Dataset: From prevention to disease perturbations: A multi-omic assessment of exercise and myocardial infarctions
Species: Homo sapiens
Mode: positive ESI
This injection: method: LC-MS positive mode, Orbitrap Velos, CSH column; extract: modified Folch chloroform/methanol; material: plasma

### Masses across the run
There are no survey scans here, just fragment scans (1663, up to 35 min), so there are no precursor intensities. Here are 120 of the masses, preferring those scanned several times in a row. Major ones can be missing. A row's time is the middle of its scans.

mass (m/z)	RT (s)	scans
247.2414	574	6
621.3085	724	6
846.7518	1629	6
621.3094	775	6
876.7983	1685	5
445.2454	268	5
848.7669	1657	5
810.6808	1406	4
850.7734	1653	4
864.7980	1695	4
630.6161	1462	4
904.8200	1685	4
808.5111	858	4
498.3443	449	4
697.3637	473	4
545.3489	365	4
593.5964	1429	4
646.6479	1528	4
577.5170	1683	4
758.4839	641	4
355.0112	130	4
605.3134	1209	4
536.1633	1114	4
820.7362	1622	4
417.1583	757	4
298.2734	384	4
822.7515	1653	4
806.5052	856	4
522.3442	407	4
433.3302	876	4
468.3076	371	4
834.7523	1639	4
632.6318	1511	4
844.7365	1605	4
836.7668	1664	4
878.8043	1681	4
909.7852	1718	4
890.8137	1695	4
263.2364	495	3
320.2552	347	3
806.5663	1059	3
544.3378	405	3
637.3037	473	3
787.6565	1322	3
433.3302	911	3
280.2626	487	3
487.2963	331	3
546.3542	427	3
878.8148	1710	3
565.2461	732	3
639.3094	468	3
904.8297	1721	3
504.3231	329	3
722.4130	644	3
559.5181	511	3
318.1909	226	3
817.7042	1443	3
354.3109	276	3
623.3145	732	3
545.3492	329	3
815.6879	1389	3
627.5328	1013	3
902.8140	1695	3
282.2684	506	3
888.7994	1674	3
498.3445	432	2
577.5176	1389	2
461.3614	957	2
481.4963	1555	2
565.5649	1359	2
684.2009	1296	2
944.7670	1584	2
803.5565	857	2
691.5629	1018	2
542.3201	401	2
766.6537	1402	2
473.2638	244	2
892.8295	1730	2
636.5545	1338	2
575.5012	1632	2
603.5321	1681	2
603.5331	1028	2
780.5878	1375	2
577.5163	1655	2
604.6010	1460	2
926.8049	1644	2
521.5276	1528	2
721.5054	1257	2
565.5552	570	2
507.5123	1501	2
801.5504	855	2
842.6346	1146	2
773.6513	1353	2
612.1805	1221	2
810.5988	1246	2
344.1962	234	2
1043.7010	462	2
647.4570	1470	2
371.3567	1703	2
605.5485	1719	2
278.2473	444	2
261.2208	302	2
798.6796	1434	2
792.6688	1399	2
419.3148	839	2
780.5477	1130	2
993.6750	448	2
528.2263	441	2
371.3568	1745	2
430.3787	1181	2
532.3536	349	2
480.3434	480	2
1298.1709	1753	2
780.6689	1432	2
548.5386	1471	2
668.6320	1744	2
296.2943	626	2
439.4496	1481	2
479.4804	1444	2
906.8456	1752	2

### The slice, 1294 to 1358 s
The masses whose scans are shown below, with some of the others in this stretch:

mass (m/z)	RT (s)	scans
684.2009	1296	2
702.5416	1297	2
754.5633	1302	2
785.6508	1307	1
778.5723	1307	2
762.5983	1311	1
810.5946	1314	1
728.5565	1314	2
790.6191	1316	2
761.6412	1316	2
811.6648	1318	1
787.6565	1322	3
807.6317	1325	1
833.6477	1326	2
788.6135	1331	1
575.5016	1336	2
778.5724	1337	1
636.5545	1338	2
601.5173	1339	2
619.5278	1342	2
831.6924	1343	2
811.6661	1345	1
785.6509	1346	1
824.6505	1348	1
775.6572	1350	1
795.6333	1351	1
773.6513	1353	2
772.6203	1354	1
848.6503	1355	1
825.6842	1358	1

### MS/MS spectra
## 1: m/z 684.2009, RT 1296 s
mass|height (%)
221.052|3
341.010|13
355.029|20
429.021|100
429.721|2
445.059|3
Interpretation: Likely siloxane background ion. This scan alone may not settle the call. Confidence 0.93.

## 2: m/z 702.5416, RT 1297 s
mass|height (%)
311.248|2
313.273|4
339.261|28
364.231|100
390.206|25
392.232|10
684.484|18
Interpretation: Best ion formula, uncertain: C39H77NO7P+. Confidence 0.84. Likely class: Glycerophospholipids. This scan alone may not settle the call.

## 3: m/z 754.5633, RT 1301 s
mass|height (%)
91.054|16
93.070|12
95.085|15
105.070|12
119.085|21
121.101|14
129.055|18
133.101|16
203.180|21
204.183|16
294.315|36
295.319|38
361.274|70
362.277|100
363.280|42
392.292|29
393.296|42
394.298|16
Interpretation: Fragments with one fitting formula: 133.101 C10H13+, 129.055 C6H9O3+, 119.085 C9H11+, 95.085 C7H11+, 91.054 C7H7+.

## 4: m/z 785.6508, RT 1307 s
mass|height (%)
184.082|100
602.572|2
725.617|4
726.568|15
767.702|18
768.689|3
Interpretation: Best ion formula, uncertain: C45H90N2O6P+.

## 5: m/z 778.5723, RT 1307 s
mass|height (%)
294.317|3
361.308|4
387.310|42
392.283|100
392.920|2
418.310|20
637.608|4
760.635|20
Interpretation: Best ion formula, uncertain: C45H81NO7P+. Confidence 0.85. Likely class: Glycerophospholipids. This scan alone may not settle the call.

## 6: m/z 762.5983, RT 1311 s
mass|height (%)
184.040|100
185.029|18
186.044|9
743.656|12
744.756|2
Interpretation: A weak lead: PC 34:0, C42H84NO8P, [M+H]+. This scan alone may not settle the call. Confidence 0.67.

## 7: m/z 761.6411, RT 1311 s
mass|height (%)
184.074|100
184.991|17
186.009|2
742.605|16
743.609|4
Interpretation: A weak lead: SM 38:1;O2, C43H87N2O6P, [M+H]+. The selected precursor is its M+2 isotope peak. Confidence 0.51.

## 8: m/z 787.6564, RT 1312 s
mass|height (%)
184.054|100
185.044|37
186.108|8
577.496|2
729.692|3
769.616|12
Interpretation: Best ion formula, uncertain: C45H90N2O6P+. The selected precursor is its M+2 isotope peak.

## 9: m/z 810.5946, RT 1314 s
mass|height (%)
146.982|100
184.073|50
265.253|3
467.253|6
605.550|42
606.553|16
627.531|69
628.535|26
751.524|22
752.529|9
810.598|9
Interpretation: Composition C44H86NNaO8P+; not identified further. This scan alone may not settle the call. Confidence 0.91.

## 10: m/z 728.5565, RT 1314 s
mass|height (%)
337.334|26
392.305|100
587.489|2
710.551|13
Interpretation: Best ion formula, uncertain: C41H79NO7P+. This scan alone may not settle the call. Confidence 0.71.

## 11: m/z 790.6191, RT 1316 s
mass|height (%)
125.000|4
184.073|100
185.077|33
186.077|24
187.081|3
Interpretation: Likely the lipid PC 36:1 (C44H86NO8P, [M+H]+). The selected precursor is its M+2 isotope peak. Confidence 0.75.

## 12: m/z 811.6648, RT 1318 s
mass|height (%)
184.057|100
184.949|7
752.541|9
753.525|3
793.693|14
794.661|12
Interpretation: Best ion formula, uncertain: C47H92N2O6P+. This scan alone may not settle the call. Much of the strong signal is not assigned to this ion.

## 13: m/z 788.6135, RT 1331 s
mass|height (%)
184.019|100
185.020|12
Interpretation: Best ion formula, uncertain: C44H87NO8P+. Much of the strong signal is not assigned to this ion.

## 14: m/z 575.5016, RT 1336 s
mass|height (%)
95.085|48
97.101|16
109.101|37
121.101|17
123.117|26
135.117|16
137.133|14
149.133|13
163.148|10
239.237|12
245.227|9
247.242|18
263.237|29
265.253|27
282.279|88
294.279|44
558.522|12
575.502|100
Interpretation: Best ion formula, uncertain: C37H67O4+. This scan alone may not settle the call. Confidence 0.80.

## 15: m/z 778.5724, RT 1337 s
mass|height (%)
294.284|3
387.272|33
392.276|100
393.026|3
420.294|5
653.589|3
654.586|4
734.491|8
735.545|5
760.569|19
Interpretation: Best ion formula, uncertain: C45H81NO7P+. This scan alone may not settle the call.

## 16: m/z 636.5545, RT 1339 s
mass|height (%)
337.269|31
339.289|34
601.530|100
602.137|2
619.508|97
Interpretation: Composition C39H74NO5+; not identified further. Much of the strong signal is not assigned to this ion.

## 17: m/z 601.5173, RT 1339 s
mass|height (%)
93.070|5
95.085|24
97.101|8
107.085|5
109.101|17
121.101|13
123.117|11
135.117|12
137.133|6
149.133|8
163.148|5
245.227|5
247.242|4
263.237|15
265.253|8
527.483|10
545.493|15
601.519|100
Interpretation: Fragment formulas: 545.493 C36H65O3+, 263.237 C18H31O+, 109.101 C8H13+, 95.085 C7H11+. Best ion formula, uncertain: C39H69O4+. Confidence 0.85.

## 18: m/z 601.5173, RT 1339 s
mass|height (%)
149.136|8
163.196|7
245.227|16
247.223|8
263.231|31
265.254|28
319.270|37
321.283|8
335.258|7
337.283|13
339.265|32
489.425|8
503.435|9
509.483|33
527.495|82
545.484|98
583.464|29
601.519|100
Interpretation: Best ion formula, uncertain: C39H69O4+. Much of the strong signal is not assigned to this ion.

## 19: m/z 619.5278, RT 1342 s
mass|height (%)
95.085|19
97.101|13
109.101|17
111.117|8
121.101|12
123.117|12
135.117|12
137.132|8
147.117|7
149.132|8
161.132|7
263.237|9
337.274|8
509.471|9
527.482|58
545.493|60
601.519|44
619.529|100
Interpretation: Fragment formulas: 545.493 C36H65O3+, 527.482 C36H63O2+. Likely formula C39H70O5 ([M+H]+, ion C39H71O5+). Confidence 0.85.

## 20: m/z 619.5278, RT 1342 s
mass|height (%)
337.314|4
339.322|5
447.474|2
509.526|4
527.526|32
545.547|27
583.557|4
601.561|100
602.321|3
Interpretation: Likely inorganic or metal-containing ion. Confidence 0.80.

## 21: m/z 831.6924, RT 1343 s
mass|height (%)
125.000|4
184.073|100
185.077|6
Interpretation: Fragment formulas: 184.073 C5H15NO4P+, 125.000 C2H6O4P+. Likely formula C47H95N2O7P ([M+H]+, ion C47H96N2O7P+). Confidence 0.85.

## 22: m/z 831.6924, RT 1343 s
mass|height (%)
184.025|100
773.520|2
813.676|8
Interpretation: Likely formula C47H95N2O7P ([M+H]+, ion C47H96N2O7P+). This scan alone may not settle the call. Confidence 0.76.

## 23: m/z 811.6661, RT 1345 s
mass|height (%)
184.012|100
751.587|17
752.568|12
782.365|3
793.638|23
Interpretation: Best ion formula, uncertain: C47H92N2O6P+. This scan alone may not settle the call.

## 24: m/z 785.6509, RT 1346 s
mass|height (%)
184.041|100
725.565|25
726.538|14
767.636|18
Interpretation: Best ion formula, uncertain: C45H90N2O6P+. This scan alone may not settle the call.

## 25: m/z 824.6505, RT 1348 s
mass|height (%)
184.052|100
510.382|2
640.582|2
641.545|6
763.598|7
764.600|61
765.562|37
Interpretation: Likely formula C48H90NO7P ([M+H]+, ion C48H91NO7P+). This scan alone may not settle the call. Confidence 0.75.

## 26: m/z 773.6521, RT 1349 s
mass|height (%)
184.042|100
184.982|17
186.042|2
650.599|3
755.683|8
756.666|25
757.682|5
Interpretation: Best ion formula, uncertain: C44H90N2O6P+. This scan alone may not settle the call.

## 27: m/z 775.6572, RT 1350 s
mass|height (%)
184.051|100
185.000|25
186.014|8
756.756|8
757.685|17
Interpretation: Best ion formula, uncertain: C44H90N2O6P+. The selected precursor is its M+2 isotope peak. Confidence 0.50.

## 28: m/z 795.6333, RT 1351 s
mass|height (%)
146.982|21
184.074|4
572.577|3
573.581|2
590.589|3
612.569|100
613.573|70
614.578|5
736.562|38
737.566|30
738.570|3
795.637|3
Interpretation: Fragment formulas: 736.562 C41H80NNaO6P+, 146.982 C2H5NaO4P+. Likely formula C44H89N2O6P ([M+Na]+, ion C44H89N2NaO6P+). Confidence 0.78.

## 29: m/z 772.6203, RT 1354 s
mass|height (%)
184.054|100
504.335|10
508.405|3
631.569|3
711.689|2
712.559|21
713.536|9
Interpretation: Composition C44H87NO7P+; not identified further. This scan alone may not settle the call. Much of the strong signal is not assigned to this ion.

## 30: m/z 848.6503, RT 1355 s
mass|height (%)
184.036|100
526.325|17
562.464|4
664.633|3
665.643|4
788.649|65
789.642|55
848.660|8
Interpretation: Best ion formula, uncertain: C50H91NO7P+. This scan alone may not settle the call.

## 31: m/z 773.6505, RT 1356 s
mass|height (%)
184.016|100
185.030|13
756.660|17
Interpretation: Comes out with scan 28, and together they fit one molecule, C44H89N2O6P, as [M+Na]+ there and [M+H]+ here. The ion is then C44H90N2O6P+.

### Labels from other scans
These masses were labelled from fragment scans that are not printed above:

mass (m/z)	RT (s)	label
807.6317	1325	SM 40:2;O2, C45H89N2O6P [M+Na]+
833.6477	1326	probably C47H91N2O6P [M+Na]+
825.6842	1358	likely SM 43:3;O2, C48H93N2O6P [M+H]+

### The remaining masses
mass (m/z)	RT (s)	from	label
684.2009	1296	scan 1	probably a siloxane background ion
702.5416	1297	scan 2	tentatively C39H77NO7P+
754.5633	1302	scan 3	unlabelled
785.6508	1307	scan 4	tentatively C45H90N2O6P+
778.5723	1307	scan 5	tentatively C45H81NO7P+
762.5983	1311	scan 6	tentatively PC 34:0, C42H84NO8P [M+H]+
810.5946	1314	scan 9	probably C44H86NNaO8P+
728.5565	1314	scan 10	tentatively C41H79NO7P+
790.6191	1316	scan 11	perhaps an isotope peak of C44H87NO8P+
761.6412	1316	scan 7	perhaps an isotope peak of C43H88N2O6P+
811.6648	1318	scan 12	tentatively C47H92N2O6P+ (the spectrum may be mixed)
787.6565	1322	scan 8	perhaps an isotope peak of C45H90N2O6P+
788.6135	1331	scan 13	tentatively C44H87NO8P+ (the spectrum may be mixed)
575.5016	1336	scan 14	tentatively C37H67O4+
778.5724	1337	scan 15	tentatively C45H81NO7P+
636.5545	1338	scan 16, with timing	probably [M+NH4]+ of the molecule that gives 619.5278 (C39H70O5)
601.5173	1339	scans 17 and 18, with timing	probably [M+H-H2O]+ of the molecule that gives 619.5278 (C39H70O5)
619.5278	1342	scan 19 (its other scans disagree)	probably C39H70O5 [M+H]+
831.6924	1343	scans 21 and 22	probably C47H95N2O7P [M+H]+
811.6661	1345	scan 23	tentatively C47H92N2O6P+
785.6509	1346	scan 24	tentatively C45H90N2O6P+
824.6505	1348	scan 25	probably C48H90NO7P [M+H]+
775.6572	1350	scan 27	perhaps an isotope peak of C44H90N2O6P+
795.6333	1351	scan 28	probably C44H89N2O6P [M+Na]+
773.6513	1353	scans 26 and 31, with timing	probably [M+H]+ of the molecule that gives 795.6333 (C44H89N2O6P)
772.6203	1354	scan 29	probably C44H87NO7P+ (the spectrum may be mixed)
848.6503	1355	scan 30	tentatively C50H91NO7P+

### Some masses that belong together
- At 1342 s, 3 masses probably come from one molecule, C39H70O5: 619.5278 [M+H]+, 636.5545 [M+NH4]+ and 601.5173 [M+H-H2O]+.
- At 1351 s, 2 masses probably come from one molecule, C44H89N2O6P: 795.6333 [M+Na]+ and 773.6513 [M+H]+.